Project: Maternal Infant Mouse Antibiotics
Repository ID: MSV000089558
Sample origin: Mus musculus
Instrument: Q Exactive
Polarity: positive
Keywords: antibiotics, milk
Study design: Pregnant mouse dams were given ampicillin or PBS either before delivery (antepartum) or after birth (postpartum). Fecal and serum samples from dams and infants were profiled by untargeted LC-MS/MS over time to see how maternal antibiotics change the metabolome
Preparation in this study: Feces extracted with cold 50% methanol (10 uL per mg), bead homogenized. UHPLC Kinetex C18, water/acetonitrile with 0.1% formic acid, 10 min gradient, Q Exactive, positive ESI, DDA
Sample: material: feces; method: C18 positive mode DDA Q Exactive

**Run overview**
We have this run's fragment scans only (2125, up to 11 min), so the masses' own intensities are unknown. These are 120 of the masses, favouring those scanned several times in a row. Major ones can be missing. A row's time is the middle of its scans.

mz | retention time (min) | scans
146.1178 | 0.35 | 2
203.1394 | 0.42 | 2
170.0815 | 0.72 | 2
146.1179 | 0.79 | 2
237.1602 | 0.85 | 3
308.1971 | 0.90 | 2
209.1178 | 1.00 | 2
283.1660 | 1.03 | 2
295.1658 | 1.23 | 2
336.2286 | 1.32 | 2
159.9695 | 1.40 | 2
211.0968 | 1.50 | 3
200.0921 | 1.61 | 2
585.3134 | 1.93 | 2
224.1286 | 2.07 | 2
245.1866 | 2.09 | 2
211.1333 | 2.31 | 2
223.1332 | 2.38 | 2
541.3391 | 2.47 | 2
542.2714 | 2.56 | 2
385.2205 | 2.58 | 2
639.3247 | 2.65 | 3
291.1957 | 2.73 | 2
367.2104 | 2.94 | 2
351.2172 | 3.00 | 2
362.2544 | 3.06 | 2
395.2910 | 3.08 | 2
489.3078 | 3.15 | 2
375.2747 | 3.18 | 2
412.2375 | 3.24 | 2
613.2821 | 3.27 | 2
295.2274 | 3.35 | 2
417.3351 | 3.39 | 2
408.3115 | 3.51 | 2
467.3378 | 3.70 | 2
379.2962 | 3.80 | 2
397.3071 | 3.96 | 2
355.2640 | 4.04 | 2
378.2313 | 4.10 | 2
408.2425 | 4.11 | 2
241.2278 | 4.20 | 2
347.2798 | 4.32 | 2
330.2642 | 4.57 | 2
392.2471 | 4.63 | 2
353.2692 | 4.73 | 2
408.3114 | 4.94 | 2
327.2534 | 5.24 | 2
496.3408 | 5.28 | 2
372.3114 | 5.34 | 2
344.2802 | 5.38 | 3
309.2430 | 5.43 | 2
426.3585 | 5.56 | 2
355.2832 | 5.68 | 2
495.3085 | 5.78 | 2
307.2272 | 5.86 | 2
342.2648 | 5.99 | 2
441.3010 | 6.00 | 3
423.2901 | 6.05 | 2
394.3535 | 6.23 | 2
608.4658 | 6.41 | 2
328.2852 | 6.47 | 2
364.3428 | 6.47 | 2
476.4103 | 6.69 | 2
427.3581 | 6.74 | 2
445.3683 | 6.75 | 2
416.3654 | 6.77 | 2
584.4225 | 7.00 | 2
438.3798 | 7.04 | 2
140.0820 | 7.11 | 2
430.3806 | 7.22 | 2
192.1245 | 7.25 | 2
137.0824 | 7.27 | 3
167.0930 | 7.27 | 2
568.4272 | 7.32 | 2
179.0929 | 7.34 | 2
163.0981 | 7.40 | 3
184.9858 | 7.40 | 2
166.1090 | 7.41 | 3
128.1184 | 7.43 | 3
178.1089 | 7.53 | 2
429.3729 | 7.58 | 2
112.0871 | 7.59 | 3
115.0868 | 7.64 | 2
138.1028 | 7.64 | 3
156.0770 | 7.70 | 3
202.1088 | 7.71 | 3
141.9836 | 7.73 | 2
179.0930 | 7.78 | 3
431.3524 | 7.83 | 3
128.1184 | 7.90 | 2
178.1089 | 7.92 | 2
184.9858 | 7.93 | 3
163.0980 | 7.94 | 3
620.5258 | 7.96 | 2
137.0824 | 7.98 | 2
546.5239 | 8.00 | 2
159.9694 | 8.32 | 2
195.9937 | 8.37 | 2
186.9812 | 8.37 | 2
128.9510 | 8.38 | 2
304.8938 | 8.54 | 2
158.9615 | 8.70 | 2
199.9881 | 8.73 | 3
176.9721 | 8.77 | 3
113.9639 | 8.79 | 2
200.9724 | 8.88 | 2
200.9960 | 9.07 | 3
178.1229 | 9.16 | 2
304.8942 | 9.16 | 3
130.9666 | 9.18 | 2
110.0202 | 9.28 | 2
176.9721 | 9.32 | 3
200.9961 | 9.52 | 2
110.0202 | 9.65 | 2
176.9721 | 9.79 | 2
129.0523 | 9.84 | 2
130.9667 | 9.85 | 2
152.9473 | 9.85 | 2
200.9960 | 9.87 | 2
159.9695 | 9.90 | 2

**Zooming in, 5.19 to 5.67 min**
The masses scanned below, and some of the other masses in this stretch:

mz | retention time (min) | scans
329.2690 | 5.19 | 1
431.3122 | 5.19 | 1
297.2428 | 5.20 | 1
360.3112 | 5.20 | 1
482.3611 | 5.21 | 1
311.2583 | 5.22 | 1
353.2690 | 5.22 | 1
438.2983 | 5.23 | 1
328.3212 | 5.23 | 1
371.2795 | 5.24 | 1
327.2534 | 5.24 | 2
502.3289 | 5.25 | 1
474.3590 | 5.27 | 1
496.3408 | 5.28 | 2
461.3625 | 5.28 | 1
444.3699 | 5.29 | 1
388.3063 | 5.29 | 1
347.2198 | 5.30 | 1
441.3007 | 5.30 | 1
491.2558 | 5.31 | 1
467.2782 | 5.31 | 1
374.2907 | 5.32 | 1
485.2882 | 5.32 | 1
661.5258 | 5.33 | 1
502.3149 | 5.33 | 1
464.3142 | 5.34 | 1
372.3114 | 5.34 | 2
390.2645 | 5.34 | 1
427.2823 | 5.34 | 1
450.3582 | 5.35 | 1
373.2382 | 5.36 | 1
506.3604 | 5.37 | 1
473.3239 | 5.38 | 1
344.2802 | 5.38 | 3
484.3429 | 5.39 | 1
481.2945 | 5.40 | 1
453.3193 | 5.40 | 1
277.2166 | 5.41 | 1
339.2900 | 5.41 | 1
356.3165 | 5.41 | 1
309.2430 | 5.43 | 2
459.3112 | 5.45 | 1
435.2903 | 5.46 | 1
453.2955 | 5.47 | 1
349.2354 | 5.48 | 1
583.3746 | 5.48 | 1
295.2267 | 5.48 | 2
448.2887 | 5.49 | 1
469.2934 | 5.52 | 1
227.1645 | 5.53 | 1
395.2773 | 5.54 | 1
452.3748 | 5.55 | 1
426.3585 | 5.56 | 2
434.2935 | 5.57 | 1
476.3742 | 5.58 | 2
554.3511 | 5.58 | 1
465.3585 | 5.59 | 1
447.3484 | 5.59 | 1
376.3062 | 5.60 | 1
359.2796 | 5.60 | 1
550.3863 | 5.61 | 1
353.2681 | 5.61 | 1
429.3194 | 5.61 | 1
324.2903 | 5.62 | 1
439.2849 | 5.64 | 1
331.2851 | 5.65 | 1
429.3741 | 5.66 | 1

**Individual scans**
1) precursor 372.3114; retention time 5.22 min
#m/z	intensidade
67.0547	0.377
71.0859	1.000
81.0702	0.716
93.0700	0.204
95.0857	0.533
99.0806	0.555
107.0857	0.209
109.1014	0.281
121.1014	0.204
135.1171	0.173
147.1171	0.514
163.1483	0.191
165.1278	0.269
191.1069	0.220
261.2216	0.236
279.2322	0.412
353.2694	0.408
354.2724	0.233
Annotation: A weak lead: FA 18:2;O ester of propylene glycol, C21H38O4, [M+NH4]+. Estimated probability 0.69.
Peak assignments:
- 67.0547 C5H7+
- 71.0859 C5H11+
- 81.0702 C6H9+
- 93.0700 C7H9+
- 95.0857 C7H11+
- 99.0806 C6H11O+
- 107.0857 C8H11+
- 109.1014 C8H13+
- 135.1171 C10H15+
- 147.1171 C11H15+
- 163.1483 C12H19+
- 165.1278 C11H17O+
- 191.1069 C12H15O2+
- 261.2216 C18H29O+
- 279.2322 C18H31O2+

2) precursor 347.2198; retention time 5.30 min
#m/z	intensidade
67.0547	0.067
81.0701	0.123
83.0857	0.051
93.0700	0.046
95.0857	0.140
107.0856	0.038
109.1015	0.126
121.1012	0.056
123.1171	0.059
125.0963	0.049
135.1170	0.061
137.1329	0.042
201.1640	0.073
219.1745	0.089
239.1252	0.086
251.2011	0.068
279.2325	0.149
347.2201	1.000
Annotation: Likely formula C19H32O4 ([M+Na]+, ion C19H32NaO4+). A better scan would help confirm this. Estimated probability 0.74.
Peak assignments:
- 67.0547 C5H7+
- 81.0701 C6H9+
- 83.0857 C6H11+
- 93.0700 C7H9+
- 95.0857 C7H11+
- 107.0856 C8H11+
- 109.1015 C8H13+
- 123.1171 C9H15+
- 125.0963 C8H13O+
- 135.1170 C10H15+
- 137.1329 C10H17+
- 201.1640 C15H21+
- 219.1745 C15H23O+
- 239.1252 C11H20NaO4+
- 251.2011 C16H27O2+
- 279.2325 C18H31O2+
- 347.2201 C19H32NaO4+ precursor

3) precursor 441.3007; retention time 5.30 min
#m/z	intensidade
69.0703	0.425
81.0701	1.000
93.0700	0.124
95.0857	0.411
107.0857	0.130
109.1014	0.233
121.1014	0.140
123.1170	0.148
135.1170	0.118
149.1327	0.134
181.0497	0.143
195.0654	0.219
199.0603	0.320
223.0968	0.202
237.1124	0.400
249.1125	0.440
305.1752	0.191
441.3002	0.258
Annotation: Best ion formula, uncertain: C28H41O4+. Estimated probability 0.89.
Peak assignments:
- 69.0703 C5H9+
- 81.0701 C6H9+
- 93.0700 C7H9+
- 95.0857 C7H11+
- 107.0857 C8H11+
- 109.1014 C8H13+
- 123.1170 C9H15+
- 135.1170 C10H15+
- 149.1327 C11H17+
- 181.0497 C9H9O4+
- 195.0654 C10H11O4+
- 223.0968 C12H15O4+
- 237.1124 C13H17O4+
- 249.1125 C14H17O4+
- 305.1752 C18H25O4+
- 441.3002 C28H41O4+ precursor

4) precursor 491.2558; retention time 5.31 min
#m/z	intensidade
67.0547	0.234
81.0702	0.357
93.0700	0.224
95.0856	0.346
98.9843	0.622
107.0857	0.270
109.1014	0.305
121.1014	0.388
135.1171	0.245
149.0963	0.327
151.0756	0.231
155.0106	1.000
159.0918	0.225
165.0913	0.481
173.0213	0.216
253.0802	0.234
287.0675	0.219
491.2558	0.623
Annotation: Likely formula C24H40N2O5S ([M+Na]+, ion C24H40N2NaO5S+). This ion alone may not settle the call. Estimated probability 0.79.
Peak assignments:
- 67.0547 C5H7+
- 81.0702 C6H9+
- 93.0700 C7H9+
- 95.0856 C7H11+
- 107.0857 C8H11+
- 109.1014 C8H13+
- 135.1171 C10H15+
- 149.0963 C10H13O+
- 151.0756 C9H11O2+
- 159.0918 C10H11N2+
- 165.0913 C10H13O2+
- 173.0213 C8H6NaO3+
- 287.0675 C9H16N2NaO5S+
- 491.2558 C24H40N2NaO5S+ precursor

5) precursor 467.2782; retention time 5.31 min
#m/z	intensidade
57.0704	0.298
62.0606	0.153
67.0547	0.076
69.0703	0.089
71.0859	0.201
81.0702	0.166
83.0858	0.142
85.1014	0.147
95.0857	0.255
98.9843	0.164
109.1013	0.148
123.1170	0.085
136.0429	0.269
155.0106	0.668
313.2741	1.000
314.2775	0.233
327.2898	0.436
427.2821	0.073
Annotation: Best ion formula, uncertain: C22H44O8P+. Estimated probability 0.68.
Peak assignments:
- 57.0704 C4H9+
- 67.0547 C5H7+
- 69.0703 C5H9+
- 71.0859 C5H11+
- 81.0702 C6H9+
- 83.0858 C6H11+
- 85.1014 C6H13+
- 95.0857 C7H11+
- 98.9843 H4O4P+
- 109.1013 C8H13+
- 123.1170 C9H15+
- 155.0106 C3H8O5P+
- 313.2741 C19H37O3+
- 327.2898 C20H39O3+

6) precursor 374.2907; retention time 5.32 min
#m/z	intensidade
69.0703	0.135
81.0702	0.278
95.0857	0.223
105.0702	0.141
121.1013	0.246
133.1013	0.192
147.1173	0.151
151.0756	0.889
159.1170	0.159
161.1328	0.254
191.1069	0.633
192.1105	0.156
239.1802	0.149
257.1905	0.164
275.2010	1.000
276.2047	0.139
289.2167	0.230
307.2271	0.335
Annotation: Likely formula C20H36O5 ([M+NH4]+, ion C20H40NO5+). Estimated probability 0.95. Class: Fatty Acyls.
Peak assignments:
- 69.0703 C5H9+
- 81.0702 C6H9+
- 95.0857 C7H11+
- 105.0702 C8H9+
- 133.1013 C10H13+
- 147.1173 C11H15+
- 151.0756 C9H11O2+
- 159.1170 C12H15+
- 161.1328 C12H17+
- 191.1069 C12H15O2+
- 257.1905 C18H25O+
- 275.2010 C18H27O2+
- 289.2167 C19H29O2+
- 307.2271 C19H31O3+

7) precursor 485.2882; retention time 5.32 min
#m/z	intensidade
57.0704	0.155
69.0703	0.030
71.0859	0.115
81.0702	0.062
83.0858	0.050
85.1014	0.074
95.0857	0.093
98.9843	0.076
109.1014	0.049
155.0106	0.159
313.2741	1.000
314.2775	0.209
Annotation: C22H45O9P, [M+H]+: LPG 16:0 or an isomer (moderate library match). Branching and the place of the chain on the backbone are not determined.
Peak assignments:
- 109.1014 C8H13+
- 155.0106 C3H8O5P+
- 313.2741 C19H37O3+

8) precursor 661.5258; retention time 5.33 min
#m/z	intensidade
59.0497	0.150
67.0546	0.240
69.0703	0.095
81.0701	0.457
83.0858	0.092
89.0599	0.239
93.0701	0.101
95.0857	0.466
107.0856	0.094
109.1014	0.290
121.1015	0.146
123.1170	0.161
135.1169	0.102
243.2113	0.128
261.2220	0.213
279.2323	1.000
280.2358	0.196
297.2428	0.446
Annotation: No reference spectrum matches. Tentative formulas, best first: C37H73O9+ 0.88. If right, neutral C37H72O9, [M+H]+. Assuming C37H73O9+: assigned ions: 297.2428 C18H33O3+, 279.2323 C18H31O2+, 261.2220 C18H29O+, 243.2113 C18H27+, 135.1169 C10H15+, 123.1170 C9H15+, 109.1014 C8H13+, 107.0856 C8H11+, 95.0857 C7H11+, 93.0701 C7H9+, 83.0858 C6H11+, 81.0701 C6H9+, 69.0703 C5H9+, 67.0546 C5H7+, 59.0497 C3H7O+.

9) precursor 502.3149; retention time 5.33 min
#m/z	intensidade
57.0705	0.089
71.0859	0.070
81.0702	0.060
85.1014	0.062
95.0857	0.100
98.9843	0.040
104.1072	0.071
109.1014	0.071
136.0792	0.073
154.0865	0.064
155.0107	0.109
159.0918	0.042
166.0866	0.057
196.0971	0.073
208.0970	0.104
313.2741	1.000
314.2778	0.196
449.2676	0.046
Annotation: Comes out with scan 7, and together they fit one molecule, C22H45O9P, as [M+H]+ there and [M+NH4]+ here. Likely the lipid LPG 16:0 (C22H45O9P, [M+NH4]+). Estimated probability 0.72.
Peak assignments:
- 57.0705 C4H9+
- 71.0859 C5H11+
- 81.0702 C6H9+
- 85.1014 C6H13+
- 95.0857 C7H11+
- 109.1014 C8H13+
- 154.0865 C8H12NO2+
- 155.0107 C3H8O5P+
- 166.0866 C9H12NO2+
- 196.0971 C10H14NO3+
- 208.0970 C11H14NO3+
- 313.2741 C19H37O3+
- 449.2676 C22H42O7P+

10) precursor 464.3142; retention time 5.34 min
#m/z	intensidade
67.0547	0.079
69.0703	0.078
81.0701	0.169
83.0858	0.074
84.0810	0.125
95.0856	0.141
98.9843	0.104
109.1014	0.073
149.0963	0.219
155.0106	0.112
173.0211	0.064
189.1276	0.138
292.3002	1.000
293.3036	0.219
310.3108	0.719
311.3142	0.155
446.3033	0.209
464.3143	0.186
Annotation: Likely formula C23H46NO6P ([M+H]+, ion C23H47NO6P+). Estimated probability 0.96. Class: Glycerophospholipids.
Peak assignments:
- 67.0547 C5H7+
- 69.0703 C5H9+
- 81.0701 C6H9+
- 83.0858 C6H11+
- 84.0810 C5H10N+
- 95.0856 C7H11+
- 98.9843 H4O4P+
- 109.1014 C8H13+
- 149.0963 C10H13O+
- 155.0106 C3H8O5P+
- 173.0211 C3H10O6P+
- 189.1276 C13H17O+
- 292.3002 C20H38N+
- 310.3108 C20H40NO+
- 446.3033 C23H45NO5P+
- 464.3143 C23H47NO6P+ precursor
Structure candidates for C23H46NO6P [M+H]+, most likely first:
- CCCCCC=CCC=CCCCCCCCCNCCOP(=O)(O)OCC(O)CO (in silico) (0.13)
- other (0.87)

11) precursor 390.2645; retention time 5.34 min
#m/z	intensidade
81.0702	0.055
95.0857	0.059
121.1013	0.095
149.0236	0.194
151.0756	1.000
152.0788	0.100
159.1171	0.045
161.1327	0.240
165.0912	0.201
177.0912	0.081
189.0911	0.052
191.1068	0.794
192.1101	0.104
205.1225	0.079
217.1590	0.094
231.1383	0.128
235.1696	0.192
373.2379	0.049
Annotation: The ion is C23H36NO4+. Estimated probability 1.00. Class: Prenol lipids.
Peak assignments:
- 81.0702 C6H9+
- 95.0857 C7H11+
- 149.0236 C8H5O3+
- 151.0756 C9H11O2+
- 159.1171 C12H15+
- 161.1327 C12H17+
- 165.0912 C10H13O2+
- 177.0912 C11H13O2+
- 189.0911 C12H13O2+
- 191.1068 C12H15O2+
- 205.1225 C13H17O2+
- 217.1590 C15H21O+
- 231.1383 C15H19O2+
- 235.1696 C15H23O2+
- 373.2379 C23H33O4+

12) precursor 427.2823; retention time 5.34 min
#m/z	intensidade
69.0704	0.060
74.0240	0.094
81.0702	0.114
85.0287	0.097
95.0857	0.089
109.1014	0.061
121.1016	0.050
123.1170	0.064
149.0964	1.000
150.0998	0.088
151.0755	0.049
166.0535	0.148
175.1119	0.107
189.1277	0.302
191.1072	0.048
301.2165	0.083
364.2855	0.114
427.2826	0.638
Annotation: Likely formula C25H40O4 ([M+Na]+, ion C25H40NaO4+). Estimated probability 0.72.
Peak assignments:
- 69.0704 C5H9+
- 81.0702 C6H9+
- 85.0287 C4H5O2+
- 95.0857 C7H11+
- 109.1014 C8H13+
- 123.1170 C9H15+
- 149.0964 C10H13O+
- 151.0755 C9H11O2+
- 175.1119 C12H15O+
- 189.1277 C13H17O+
- 191.1072 C12H15O2+
- 301.2165 C20H29O2+
- 427.2826 C25H40NaO4+ precursor

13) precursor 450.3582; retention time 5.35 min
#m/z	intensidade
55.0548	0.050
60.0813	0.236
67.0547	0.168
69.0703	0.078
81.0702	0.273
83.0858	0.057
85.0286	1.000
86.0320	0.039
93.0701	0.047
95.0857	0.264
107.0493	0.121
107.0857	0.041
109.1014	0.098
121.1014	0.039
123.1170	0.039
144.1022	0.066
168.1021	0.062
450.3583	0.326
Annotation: The ion is C27H48NO4+. Estimated probability 1.00. Class: Fatty Acyls.
Peak assignments:
- 55.0548 C4H7+
- 60.0813 C3H10N+
- 67.0547 C5H7+
- 69.0703 C5H9+
- 81.0702 C6H9+
- 83.0858 C6H11+
- 85.0286 C4H5O2+
- 93.0701 C7H9+
- 95.0857 C7H11+
- 107.0493 C7H7O+
- 107.0857 C8H11+
- 109.1014 C8H13+
- 144.1022 C7H14NO2+
- 168.1021 C9H14NO2+
- 450.3583 C27H48NO4+ precursor

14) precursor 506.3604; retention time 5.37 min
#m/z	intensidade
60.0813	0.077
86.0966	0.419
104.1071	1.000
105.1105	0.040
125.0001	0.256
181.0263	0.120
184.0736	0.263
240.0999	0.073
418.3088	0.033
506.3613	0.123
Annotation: Likely formula C26H52NO6P ([M+H]+, ion C26H53NO6P+). Estimated probability 0.94. Class: Glycerophospholipids.
Peak assignments:
- 60.0813 C3H10N+
- 86.0966 C5H12N+
- 104.1071 C5H14NO+
- 125.0001 C2H6O4P+
- 181.0263 C5H10O5P+
- 184.0736 C5H15NO4P+
- 240.0999 C8H19NO5P+
- 506.3613 C26H53NO6P+ precursor

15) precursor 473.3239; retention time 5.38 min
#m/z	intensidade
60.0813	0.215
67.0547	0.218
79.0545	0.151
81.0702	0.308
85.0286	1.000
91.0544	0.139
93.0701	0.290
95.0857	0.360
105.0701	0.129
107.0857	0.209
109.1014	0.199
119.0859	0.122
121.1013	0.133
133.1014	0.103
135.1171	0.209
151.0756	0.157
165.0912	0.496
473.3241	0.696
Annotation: Likely formula C27H46O5 ([M+Na]+, ion C27H46NaO5+). Estimated probability 0.90.
Peak assignments:
- 67.0547 C5H7+
- 79.0545 C6H7+
- 81.0702 C6H9+
- 85.0286 C4H5O2+
- 91.0544 C7H7+
- 93.0701 C7H9+
- 95.0857 C7H11+
- 105.0701 C8H9+
- 107.0857 C8H11+
- 109.1014 C8H13+
- 119.0859 C9H11+
- 133.1014 C10H13+
- 135.1171 C10H15+
- 151.0756 C9H11O2+
- 165.0912 C10H13O2+
- 473.3241 C27H46NaO5+ precursor

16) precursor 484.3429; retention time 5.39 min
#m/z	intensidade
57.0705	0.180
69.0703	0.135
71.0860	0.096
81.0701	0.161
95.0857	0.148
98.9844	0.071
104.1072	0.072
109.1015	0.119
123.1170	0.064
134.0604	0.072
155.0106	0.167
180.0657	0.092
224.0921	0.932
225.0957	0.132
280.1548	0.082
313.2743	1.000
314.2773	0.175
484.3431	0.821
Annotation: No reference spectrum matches. Tentative formulas, best first: C30H46NO4+ 0.70. Assuming C30H46NO4+: peaks explained: 313.2743 C19H37O3+, 280.1548 C15H22NO4+, 224.0921 C11H14NO4+, 180.0657 C9H10NO3+, 134.0604 C8H8NO+, 123.1170 C9H15+, 109.1015 C8H13+, 104.1072 C5H14NO+, 95.0857 C7H11+, 81.0701 C6H9+, 71.0860 C5H11+, 69.0703 C5H9+, 57.0705 C4H9+.

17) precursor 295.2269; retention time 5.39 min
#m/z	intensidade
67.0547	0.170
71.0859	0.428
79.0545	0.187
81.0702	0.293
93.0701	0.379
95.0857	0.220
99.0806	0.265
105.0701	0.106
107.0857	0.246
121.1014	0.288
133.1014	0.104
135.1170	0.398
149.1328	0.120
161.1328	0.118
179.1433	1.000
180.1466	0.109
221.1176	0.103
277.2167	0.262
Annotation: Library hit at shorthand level: FA 18:3;O | C18H30O3 | [M+H]+.
Peak assignments:
- 67.0547 C5H7+
- 71.0859 C5H11+
- 79.0545 C6H7+
- 81.0702 C6H9+
- 93.0701 C7H9+
- 95.0857 C7H11+
- 99.0806 C6H11O+
- 105.0701 C8H9+
- 107.0857 C8H11+
- 133.1014 C10H13+
- 135.1170 C10H15+
- 149.1328 C11H17+
- 161.1328 C12H17+
- 179.1433 C12H19O+
- 277.2167 C18H29O2+

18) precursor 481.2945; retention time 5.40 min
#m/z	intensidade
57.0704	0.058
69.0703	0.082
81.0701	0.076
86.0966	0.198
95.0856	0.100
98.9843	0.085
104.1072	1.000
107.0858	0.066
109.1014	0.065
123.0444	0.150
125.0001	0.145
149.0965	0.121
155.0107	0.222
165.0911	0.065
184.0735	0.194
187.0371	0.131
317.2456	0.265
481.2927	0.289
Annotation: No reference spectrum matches. No confident formula. Fragments with one fitting formula: 149.0965 C10H13O+, 123.0444 C7H7O2+, 109.1014 C8H13+, 107.0858 C8H11+, 104.1072 C5H14NO+, 95.0856 C7H11+, 86.0966 C5H12N+, 81.0701 C6H9+, 69.0703 C5H9+, 57.0704 C4H9+. Commonly read as 104.1072 (choline), though other structures fit.

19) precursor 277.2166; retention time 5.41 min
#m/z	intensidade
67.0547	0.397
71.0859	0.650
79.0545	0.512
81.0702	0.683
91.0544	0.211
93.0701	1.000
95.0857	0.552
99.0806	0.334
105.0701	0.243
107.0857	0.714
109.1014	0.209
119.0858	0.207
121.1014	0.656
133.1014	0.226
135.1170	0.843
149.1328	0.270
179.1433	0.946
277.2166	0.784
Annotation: Comes out with scan 17, and the two masses fit one molecule, C18H30O3, as [M+H]+ there and [M+H-H2O]+ here. So this ion is probably C18H29O2+.
Peak assignments:
- 67.0547 C5H7+
- 71.0859 C5H11+
- 79.0545 C6H7+
- 81.0702 C6H9+
- 91.0544 C7H7+
- 93.0701 C7H9+
- 95.0857 C7H11+
- 99.0806 C6H11O+
- 105.0701 C8H9+
- 107.0857 C8H11+
- 109.1014 C8H13+
- 119.0858 C9H11+
- 133.1014 C10H13+
- 135.1170 C10H15+
- 149.1328 C11H17+
- 179.1433 C12H19O+
- 277.2166 C18H29O2+ precursor

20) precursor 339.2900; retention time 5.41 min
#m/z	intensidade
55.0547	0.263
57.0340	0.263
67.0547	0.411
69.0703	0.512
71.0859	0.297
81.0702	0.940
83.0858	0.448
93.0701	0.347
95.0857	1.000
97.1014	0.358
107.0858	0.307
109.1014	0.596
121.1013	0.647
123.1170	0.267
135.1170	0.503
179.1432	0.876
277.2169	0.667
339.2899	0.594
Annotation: The ion is C21H39O3+. Estimated probability 1.00.
Peak assignments:
- 55.0547 C4H7+
- 57.0340 C3H5O+
- 67.0547 C5H7+
- 69.0703 C5H9+
- 71.0859 C5H11+
- 81.0702 C6H9+
- 83.0858 C6H11+
- 93.0701 C7H9+
- 95.0857 C7H11+
- 97.1014 C7H13+
- 107.0858 C8H11+
- 109.1014 C8H13+
- 123.1170 C9H15+
- 135.1170 C10H15+
- 179.1432 C12H19O+
- 277.2169 C18H29O2+
- 339.2899 C21H39O3+ precursor

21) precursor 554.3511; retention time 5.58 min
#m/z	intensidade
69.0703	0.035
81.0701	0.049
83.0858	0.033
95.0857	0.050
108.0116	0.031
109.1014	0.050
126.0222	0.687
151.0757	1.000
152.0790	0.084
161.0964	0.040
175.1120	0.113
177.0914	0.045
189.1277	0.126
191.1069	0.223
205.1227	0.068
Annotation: The ion is C30H52NO6S+. Estimated probability 0.99. Class: Prenol lipids.
Peak assignments:
- 81.0701 C6H9+
- 95.0857 C7H11+
- 109.1014 C8H13+
- 126.0222 C2H8NO3S+
- 151.0757 C9H11O2+
- 161.0964 C11H13O+
- 175.1120 C12H15O+
- 177.0914 C11H13O2+
- 189.1277 C13H17O+
- 191.1069 C12H15O2+
- 205.1227 C13H17O2+

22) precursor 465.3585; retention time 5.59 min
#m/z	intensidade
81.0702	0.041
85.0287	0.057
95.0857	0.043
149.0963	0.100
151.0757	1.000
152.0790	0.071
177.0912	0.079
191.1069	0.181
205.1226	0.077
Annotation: The ion is C28H49O5+. Estimated probability 0.98. Class: Prenol lipids.
Peak assignments:
- 81.0702 C6H9+
- 85.0287 C4H5O2+
- 95.0857 C7H11+
- 149.0963 C10H13O+
- 151.0757 C9H11O2+
- 177.0912 C11H13O2+
- 191.1069 C12H15O2+
- 205.1226 C13H17O2+

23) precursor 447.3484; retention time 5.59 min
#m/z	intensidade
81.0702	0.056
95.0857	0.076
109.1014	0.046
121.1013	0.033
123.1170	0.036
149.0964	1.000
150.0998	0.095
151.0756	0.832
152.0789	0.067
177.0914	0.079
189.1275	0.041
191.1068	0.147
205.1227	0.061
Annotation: The ion is C28H47O4+. Estimated probability 0.92.
Peak assignments:
- 81.0702 C6H9+
- 95.0857 C7H11+
- 109.1014 C8H13+
- 149.0964 C10H13O+
- 151.0756 C9H11O2+
- 177.0914 C11H13O2+
- 189.1275 C13H17O+
- 191.1068 C12H15O2+
- 205.1227 C13H17O2+
Structure candidates for C28H46O4 [M+H]+, most likely first:
- 13'-Carboxy-gamma-tocopherol, Cc1c(O)cc2c(c1C)OC(C)(CCCC(C)CCCC(C)CCCC(C)C(=O)O)CC2 (0.45)
- COc1cc(C)c2c(c1)CCC(C)(CCCC(C)CCCC(C)CCCC(C)C(=O)O)O2 (0.05)
- other (0.50)

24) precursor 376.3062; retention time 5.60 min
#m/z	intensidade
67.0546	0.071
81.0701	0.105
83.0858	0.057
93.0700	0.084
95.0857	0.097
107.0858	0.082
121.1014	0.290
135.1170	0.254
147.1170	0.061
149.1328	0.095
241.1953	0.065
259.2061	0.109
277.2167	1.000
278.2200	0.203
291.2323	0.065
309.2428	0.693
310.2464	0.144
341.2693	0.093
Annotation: Likely formula C20H38O5 ([M+NH4]+, ion C20H42NO5+). Estimated probability 0.98. Class: Fatty Acyls.
Peak assignments:
- 67.0546 C5H7+
- 81.0701 C6H9+
- 83.0858 C6H11+
- 93.0700 C7H9+
- 95.0857 C7H11+
- 107.0858 C8H11+
- 135.1170 C10H15+
- 147.1170 C11H15+
- 149.1328 C11H17+
- 259.2061 C18H27O+
- 277.2167 C18H29O2+
- 291.2323 C19H31O2+
- 309.2428 C19H33O3+
- 341.2693 C20H37O4+

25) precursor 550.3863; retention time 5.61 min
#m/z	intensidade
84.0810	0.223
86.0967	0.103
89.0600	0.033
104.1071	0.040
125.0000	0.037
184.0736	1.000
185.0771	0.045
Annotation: Level 3: LPC 20:1 | C28H56NO7P | [M+H]+.
Peak assignments:
- 84.0810 C5H10N+
- 86.0967 C5H12N+
- 104.1071 C5H14NO+
- 184.0736 C5H15NO4P+

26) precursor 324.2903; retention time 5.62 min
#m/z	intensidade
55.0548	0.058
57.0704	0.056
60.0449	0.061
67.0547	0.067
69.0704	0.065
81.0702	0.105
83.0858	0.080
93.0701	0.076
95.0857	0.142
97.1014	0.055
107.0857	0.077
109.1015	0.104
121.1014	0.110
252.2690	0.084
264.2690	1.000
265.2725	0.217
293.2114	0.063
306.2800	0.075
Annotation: The ion is C20H38NO2+. Estimated probability 1.00. Class: Sphingolipids.
Peak assignments:
- 55.0548 C4H7+
- 57.0704 C4H9+
- 60.0449 C2H6NO+
- 67.0547 C5H7+
- 69.0704 C5H9+
- 81.0702 C6H9+
- 83.0858 C6H11+
- 93.0701 C7H9+
- 95.0857 C7H11+
- 97.1014 C7H13+
- 107.0857 C8H11+
- 109.1015 C8H13+
- 252.2690 C17H34N+
- 264.2690 C18H34N+
- 306.2800 C20H36NO+

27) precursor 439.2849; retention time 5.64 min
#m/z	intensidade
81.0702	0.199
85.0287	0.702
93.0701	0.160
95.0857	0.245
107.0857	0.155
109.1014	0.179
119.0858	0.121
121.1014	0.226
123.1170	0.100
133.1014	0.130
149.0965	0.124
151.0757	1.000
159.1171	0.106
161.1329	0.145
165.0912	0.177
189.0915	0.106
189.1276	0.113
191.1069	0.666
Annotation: The ion is C28H39O4+. Estimated probability 0.93.
Peak assignments:
- 81.0702 C6H9+
- 85.0287 C4H5O2+
- 93.0701 C7H9+
- 95.0857 C7H11+
- 107.0857 C8H11+
- 109.1014 C8H13+
- 119.0858 C9H11+
- 123.1170 C9H15+
- 133.1014 C10H13+
- 149.0965 C10H13O+
- 151.0757 C9H11O2+
- 159.1171 C12H15+
- 161.1329 C12H17+
- 165.0912 C10H13O2+
- 189.0915 C12H13O2+
- 189.1276 C13H17O+
- 191.1069 C12H15O2+

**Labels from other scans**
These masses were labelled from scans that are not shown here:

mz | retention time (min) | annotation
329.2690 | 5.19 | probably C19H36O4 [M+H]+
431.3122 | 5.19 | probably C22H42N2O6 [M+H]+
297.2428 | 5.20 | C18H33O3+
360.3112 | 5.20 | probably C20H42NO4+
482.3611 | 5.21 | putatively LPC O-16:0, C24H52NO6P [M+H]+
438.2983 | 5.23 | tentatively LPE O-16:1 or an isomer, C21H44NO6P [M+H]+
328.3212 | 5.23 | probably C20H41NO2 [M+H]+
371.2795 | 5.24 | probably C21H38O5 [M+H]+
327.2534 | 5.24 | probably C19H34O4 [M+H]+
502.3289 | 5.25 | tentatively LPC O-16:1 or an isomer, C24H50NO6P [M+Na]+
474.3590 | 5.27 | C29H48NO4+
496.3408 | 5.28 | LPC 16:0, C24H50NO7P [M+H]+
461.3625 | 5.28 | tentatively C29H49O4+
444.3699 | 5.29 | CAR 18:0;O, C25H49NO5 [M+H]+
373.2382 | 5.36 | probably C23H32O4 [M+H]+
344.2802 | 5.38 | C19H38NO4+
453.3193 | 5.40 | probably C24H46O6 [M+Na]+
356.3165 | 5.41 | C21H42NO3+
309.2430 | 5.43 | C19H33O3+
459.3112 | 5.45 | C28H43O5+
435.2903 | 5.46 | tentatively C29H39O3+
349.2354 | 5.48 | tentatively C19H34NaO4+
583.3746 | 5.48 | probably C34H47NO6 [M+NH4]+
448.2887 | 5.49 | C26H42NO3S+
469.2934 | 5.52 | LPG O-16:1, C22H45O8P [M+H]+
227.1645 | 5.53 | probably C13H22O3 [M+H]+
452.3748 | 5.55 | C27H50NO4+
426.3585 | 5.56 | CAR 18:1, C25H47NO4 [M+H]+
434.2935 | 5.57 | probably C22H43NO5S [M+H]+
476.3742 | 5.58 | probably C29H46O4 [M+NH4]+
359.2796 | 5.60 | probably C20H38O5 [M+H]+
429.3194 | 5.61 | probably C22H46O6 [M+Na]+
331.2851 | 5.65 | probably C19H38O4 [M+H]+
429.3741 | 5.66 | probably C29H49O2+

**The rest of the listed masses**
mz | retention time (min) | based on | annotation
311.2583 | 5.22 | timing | probably [M+H-H2O]+ of the molecule that gives 329.2690 (C19H36O4)
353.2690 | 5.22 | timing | probably [M+H-H2O]+ of the molecule that gives 371.2795 (C21H38O5)
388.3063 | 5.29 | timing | probably [M+NH4]+ of the molecule that gives 371.2795 (C21H38O5)
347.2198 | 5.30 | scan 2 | probably C19H32O4 [M+Na]+
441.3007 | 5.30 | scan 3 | tentatively C28H41O4+
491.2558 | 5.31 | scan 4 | probably C24H40N2O5S [M+Na]+
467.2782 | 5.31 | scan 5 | tentatively C22H44O8P+
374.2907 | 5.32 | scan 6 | probably C20H36O5 [M+NH4]+
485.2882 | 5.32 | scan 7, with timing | probably [M+H]+ of the molecule that gives 502.3149 (likely LPG 16:0)
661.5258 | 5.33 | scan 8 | no label
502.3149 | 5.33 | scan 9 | likely LPG 16:0, C22H45O9P [M+NH4]+
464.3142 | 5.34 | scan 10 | probably C23H46NO6P [M+H]+
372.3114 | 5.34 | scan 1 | tentatively FA 18:2;O ester of propylene glycol, C21H38O4 [M+NH4]+
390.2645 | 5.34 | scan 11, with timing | probably [M+NH4]+ of the molecule that gives 373.2382 (C23H32O4)
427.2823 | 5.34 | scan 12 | probably C25H40O4 [M+Na]+
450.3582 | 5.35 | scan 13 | C27H48NO4+
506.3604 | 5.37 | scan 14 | probably C26H52NO6P [M+H]+
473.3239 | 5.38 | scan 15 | probably C27H46O5 [M+Na]+
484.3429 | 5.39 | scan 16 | no label
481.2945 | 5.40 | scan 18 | no label
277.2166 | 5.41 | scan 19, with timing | probably [M+H-H2O]+ of the molecule that gives 295.2267 (putatively FA 18:3;O)
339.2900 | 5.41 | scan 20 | C21H39O3+
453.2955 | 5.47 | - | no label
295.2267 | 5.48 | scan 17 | putatively FA 18:3;O, C18H30O3 [M+H]+
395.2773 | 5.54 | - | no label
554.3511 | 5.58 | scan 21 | C30H52NO6S+
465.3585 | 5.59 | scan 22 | C28H49O5+
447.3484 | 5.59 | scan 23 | C28H47O4+
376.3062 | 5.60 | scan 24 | probably C20H38O5 [M+NH4]+
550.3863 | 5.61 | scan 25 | LPC 20:1, C28H56NO7P [M+H]+
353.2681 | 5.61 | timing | probably [M+Na]+ of the molecule that gives 331.2851 (C19H38O4)
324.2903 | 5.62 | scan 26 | C20H38NO2+
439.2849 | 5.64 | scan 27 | C28H39O4+

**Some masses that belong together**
- At 5.19 min, 2 masses probably come from one molecule, C19H36O4: 329.2690 [M+H]+ and 311.2583 [M+H-H2O]+.
- At 5.24 min, 3 masses probably come from one molecule, C21H38O5: 371.2795 [M+H]+, 388.3063 [M+NH4]+ and 353.2690 [M+H-H2O]+.
- At 5.33 min, 2 masses probably come from one molecule, likely LPG 16:0 (C22H45O9P): 502.3149 [M+NH4]+ and 485.2882 [M+H]+.
- At 5.36 min, 2 masses probably come from one molecule, C23H32O4: 373.2382 [M+H]+ and 390.2645 [M+NH4]+.
- At 5.48 min, 2 masses probably come from one molecule, putatively FA 18:3;O (C18H30O3): 295.2267 [M+H]+ and 277.2166 [M+H-H2O]+.
- At 5.65 min, 2 masses probably come from one molecule, C19H38O4: 331.2851 [M+H]+ and 353.2681 [M+Na]+.